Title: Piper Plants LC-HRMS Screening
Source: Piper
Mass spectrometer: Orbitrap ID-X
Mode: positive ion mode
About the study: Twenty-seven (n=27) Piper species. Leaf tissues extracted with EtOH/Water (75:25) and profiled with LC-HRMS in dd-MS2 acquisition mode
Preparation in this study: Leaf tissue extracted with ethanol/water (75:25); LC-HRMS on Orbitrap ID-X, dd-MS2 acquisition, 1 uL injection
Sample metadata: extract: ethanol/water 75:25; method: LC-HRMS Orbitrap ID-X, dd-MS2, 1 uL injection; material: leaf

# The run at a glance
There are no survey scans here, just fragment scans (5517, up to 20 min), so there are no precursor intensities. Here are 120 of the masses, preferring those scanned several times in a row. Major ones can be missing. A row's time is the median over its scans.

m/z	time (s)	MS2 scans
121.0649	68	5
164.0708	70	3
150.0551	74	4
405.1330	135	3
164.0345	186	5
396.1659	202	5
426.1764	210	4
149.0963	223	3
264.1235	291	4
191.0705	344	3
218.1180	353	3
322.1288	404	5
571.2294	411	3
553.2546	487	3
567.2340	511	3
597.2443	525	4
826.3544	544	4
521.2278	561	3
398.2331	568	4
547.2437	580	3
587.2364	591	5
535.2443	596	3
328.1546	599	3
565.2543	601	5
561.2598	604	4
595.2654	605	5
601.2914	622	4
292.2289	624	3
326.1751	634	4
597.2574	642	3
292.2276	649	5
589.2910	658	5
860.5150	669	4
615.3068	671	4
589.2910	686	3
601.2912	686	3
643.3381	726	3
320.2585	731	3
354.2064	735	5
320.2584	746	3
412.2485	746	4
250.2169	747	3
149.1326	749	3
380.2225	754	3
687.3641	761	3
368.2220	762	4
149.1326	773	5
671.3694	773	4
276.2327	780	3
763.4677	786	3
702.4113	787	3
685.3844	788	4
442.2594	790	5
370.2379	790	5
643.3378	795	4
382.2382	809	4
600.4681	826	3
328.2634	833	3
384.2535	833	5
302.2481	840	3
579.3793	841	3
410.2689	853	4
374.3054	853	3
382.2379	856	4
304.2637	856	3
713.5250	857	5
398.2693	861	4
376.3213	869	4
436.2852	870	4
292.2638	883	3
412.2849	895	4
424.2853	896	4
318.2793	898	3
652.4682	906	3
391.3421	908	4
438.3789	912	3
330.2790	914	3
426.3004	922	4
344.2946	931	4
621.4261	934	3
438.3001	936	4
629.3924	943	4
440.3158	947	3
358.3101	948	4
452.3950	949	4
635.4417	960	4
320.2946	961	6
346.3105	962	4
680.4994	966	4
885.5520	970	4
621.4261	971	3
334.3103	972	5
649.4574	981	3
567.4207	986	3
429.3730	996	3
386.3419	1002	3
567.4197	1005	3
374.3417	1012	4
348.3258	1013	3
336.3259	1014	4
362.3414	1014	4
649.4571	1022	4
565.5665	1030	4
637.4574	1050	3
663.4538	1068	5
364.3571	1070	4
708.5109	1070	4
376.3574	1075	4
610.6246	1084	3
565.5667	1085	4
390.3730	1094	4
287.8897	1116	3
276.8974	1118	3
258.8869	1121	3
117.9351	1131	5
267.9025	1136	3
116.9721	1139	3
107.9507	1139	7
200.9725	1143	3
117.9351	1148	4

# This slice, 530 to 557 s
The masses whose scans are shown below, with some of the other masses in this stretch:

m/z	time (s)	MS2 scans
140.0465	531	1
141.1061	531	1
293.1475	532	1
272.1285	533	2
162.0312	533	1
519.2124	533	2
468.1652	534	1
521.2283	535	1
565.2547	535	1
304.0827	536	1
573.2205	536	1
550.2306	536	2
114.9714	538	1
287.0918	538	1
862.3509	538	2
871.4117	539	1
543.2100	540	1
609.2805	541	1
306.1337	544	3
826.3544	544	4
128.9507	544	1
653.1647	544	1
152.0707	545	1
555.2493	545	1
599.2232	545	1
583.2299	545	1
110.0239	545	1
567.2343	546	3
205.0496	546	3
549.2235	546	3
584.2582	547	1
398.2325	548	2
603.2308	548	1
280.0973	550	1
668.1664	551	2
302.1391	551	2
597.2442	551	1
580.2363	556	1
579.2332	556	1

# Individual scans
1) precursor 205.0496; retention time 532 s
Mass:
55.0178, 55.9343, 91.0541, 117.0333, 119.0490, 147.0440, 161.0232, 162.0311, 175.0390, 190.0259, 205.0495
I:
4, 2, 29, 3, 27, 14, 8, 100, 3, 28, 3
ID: Ion formula C11H9O4+; adduct and structure open. Possibly formed in the source. Estimated probability 1.00.
Peak assignments:
- 205.0495: precursor
- 190.0259: C10H6O4+•
- 162.0311: C9H6O3+•
- 161.0232: C9H5O3+ (C2H4O lost)
- 147.0440: C9H7O2+ (C2H2O2 lost)
- 119.0490: C8H7O+ (C3H2O3 lost)
- 91.0541: C7H7+

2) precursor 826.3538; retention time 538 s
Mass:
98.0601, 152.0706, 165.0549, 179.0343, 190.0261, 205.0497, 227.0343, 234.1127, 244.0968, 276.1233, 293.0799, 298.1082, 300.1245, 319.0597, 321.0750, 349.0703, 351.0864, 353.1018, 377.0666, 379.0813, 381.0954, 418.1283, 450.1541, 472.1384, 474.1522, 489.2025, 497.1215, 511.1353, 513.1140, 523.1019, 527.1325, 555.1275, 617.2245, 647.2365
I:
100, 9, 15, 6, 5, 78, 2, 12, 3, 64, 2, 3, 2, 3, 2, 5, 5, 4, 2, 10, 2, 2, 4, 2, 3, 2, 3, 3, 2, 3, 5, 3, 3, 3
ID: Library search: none. No formula scored well. Fragments with one fitting formula: 152.0706 C8H10NO2+, 98.0601 C5H8NO+.

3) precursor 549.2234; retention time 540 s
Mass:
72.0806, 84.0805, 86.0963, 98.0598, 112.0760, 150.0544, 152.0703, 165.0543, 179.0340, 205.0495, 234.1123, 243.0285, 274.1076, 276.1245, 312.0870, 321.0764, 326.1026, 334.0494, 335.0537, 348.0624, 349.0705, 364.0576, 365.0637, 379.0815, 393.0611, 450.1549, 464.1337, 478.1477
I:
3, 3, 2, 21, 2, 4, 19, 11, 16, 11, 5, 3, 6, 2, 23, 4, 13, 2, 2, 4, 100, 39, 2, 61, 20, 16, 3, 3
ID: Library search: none. Ranked ion formulas (unconfirmed): C30H33N2O8+ 0.29. Fragments with one fitting formula: 152.0703 C8H10NO2+, 98.0598 C5H8NO+.

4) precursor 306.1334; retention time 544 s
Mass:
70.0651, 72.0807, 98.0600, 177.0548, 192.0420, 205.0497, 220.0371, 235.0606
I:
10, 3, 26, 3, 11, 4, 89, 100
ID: Tentatively COc1c(C=CC(=O)N2CCCC2)cc2c(c1OC)OCO2 or a related isomer (C16H19NO5, [M+H]+). Estimated probability 0.51.
Peak assignments:
- 235.0606: C12H11O5+ (C4H9N lost)
- 220.0371: C11H8O5+•
- 205.0497: C11H9O4+
- 192.0420: C10H8O4+•
- 98.0600: C5H8NO+
- 70.0651: C4H8N+
Ranked candidates for C16H19NO5 [M+H]+:
- COc1c(C=CC(=O)N2CCCC2)cc2c(c1OC)OCO2, p=0.29
- COc1cc(C=CC(=O)N2CCCC2)c(OC)c2c1OCO2, p=0.29
- not listed, p=0.42

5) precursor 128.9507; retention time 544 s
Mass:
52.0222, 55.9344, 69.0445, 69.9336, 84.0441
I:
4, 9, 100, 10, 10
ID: Tentative composition C2H3Cl2O2+. The call may need more than this one scan. Some main peaks are unassigned, so the spectrum may be mixed.

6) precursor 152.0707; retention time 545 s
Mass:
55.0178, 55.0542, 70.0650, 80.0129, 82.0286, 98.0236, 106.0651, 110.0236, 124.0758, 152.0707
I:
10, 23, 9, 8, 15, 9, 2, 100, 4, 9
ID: Ion formula C8H10NO2+; adduct and structure open. Estimated probability 1.00.
Peak assignments:
- 152.0707: precursor
- 110.0236: C5H4NO2+ (C3H6 lost)
- 98.0236: C4H4NO2+ (C4H6 lost)
- 82.0286: C4H4NO+ (C4H6O lost)
- 80.0129: C4H2NO+ (C4H8O lost)
- 70.0650: C4H8N+ (C4H2O2 lost)
- 55.0542: C4H7+ (C4H3NO2 lost)
- 55.0178: C3H3O+ (C5H7NO lost)

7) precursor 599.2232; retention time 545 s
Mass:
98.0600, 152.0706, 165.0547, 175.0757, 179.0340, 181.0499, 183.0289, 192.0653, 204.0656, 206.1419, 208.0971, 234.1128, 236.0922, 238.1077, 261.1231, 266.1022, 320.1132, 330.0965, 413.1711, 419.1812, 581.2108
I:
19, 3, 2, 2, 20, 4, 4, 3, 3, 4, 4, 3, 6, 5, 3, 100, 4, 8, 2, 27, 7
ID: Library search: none. Ranked ion formulas (unconfirmed): C30H35N2O11+ 0.19. Fragments with one fitting formula: 98.0600 C5H8NO+.

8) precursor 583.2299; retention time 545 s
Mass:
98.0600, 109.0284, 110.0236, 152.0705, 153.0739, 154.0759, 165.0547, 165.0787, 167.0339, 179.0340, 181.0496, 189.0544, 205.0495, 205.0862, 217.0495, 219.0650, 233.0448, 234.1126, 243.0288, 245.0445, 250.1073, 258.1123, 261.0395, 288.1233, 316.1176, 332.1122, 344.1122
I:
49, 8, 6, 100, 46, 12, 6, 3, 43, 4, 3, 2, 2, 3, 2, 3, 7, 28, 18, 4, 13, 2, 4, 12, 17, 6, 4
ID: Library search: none. No formula scored well. Fragments with one fitting formula: 152.0705 C8H10NO2+, 110.0236 C5H4NO2+, 109.0284 C6H5O2+, 98.0600 C5H8NO+.

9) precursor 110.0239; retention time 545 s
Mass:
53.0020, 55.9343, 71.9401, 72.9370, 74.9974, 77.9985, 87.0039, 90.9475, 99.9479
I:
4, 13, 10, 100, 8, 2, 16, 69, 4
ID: Ion formula C5H4NO2+; adduct and structure open. Possibly formed in the source. Some main peaks are unassigned, so the spectrum may be mixed.

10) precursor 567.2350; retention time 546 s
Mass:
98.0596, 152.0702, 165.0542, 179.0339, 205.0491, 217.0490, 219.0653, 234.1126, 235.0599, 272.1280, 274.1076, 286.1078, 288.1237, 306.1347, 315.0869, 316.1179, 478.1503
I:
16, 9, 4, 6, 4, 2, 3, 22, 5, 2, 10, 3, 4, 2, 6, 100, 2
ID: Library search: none. Ranked ion formulas (unconfirmed): C30H35N2O9+ 0.10. Fragments with one fitting formula: 152.0702 C8H10NO2+, 98.0596 C5H8NO+.

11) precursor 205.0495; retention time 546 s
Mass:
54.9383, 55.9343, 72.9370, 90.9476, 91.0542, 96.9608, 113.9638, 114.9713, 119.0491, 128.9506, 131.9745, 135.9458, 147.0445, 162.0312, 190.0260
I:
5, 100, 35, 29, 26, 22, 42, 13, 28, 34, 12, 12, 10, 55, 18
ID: Tentative composition C11H9O4+. Possibly formed in the source. Some main peaks are unassigned, so the spectrum may be mixed.

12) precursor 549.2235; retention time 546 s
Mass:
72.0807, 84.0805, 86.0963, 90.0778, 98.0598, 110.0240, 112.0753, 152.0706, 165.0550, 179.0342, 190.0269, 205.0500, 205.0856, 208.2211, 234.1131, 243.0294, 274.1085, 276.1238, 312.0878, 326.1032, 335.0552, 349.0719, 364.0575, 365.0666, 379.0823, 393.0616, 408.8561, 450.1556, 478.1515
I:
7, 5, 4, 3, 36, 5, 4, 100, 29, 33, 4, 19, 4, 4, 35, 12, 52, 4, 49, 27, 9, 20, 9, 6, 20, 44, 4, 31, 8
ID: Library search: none. No formula scored well. Fragments with one fitting formula: 152.0706 C8H10NO2+, 110.0240 C5H4NO2+, 98.0598 C5H8NO+, 72.0807 C4H10N+.

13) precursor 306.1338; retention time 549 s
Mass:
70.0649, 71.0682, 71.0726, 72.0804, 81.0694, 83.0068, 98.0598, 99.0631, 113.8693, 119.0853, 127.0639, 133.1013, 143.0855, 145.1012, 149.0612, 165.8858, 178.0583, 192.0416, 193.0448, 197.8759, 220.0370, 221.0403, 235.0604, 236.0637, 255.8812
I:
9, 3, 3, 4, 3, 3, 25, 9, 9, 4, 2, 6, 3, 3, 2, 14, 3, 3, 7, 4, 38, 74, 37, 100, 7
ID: Ion formula C16H20NO5+; adduct and structure open. Some main peaks are unassigned, so the spectrum may be mixed.

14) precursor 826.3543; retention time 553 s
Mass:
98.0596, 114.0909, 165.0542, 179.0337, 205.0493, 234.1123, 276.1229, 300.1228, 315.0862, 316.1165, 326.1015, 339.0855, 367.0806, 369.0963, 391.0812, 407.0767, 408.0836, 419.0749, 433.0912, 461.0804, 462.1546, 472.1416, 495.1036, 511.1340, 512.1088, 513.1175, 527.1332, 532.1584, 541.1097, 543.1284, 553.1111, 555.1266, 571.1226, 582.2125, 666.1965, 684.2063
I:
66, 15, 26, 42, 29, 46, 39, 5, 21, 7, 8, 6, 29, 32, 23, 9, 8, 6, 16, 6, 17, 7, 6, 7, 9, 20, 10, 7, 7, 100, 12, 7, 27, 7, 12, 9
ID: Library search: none. No formula scored well. Fragments with one fitting formula: 114.0909 C6H12NO+, 98.0596 C5H8NO+.

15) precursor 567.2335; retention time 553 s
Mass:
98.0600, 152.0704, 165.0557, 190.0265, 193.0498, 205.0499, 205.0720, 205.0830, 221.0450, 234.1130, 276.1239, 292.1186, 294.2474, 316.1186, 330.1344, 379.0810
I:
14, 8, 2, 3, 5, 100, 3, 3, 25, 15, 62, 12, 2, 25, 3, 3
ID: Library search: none. No formula scored well. Fragments with one fitting formula: 152.0704 C8H10NO2+, 98.0600 C5H8NO+.

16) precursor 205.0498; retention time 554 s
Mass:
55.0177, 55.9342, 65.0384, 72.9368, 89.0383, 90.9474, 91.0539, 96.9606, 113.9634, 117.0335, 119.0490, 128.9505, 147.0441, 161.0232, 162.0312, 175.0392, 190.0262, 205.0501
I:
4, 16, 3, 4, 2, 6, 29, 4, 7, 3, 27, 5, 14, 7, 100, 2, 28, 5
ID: Ion formula C11H9O4+; adduct and structure open. Possibly formed in the source. Estimated probability 1.00.
Peak assignments:
- 205.0501: precursor
- 190.0262: C10H6O4+•
- 162.0312: C9H6O3+•
- 161.0232: C9H5O3+ (C2H4O lost)
- 147.0441: C9H7O2+ (C2H2O2 lost)
- 119.0490: C8H7O+ (C3H2O3 lost)
- 91.0539: C7H7+

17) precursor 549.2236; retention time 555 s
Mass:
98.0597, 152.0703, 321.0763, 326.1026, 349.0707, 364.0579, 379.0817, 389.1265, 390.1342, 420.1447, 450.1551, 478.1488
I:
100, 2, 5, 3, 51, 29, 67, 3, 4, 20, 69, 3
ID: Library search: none. Ranked ion formulas (unconfirmed): C30H33N2O8+ 0.35. Fragments with one fitting formula: 98.0597 C5H8NO+.

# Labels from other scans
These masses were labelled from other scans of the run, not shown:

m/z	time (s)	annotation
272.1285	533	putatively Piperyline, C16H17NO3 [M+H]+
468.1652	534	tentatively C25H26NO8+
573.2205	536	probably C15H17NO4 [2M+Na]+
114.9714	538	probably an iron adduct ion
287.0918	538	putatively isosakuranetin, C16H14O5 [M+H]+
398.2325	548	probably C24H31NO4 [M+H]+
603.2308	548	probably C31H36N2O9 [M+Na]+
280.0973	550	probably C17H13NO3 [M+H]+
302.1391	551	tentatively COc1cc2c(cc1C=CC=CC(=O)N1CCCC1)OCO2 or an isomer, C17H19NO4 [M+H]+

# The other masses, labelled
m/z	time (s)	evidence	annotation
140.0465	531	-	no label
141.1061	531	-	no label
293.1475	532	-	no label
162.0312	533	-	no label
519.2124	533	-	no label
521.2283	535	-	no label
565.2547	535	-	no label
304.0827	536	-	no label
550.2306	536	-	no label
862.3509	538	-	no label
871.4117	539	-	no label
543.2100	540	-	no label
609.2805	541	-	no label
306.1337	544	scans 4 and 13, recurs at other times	tentatively COc1c(C=CC(=O)N2CCCC2)cc2c(c1OC)OCO2 or an isomer, C16H19NO5 [M+H]+ (perhaps background, or a peak's tail)
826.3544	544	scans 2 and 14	no label
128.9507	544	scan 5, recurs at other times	tentatively C2H3Cl2O2+ (the spectrum may be mixed) (perhaps background, or a peak's tail)
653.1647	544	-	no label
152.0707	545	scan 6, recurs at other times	C8H10NO2+ (perhaps background, or a peak's tail)
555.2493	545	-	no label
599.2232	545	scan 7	no label
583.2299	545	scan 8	no label
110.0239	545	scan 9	probably C5H4NO2+ (the spectrum may be mixed)
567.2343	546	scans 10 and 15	no label
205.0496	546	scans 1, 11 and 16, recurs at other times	C11H9O4+ (perhaps background, or a peak's tail)
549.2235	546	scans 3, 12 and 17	no label
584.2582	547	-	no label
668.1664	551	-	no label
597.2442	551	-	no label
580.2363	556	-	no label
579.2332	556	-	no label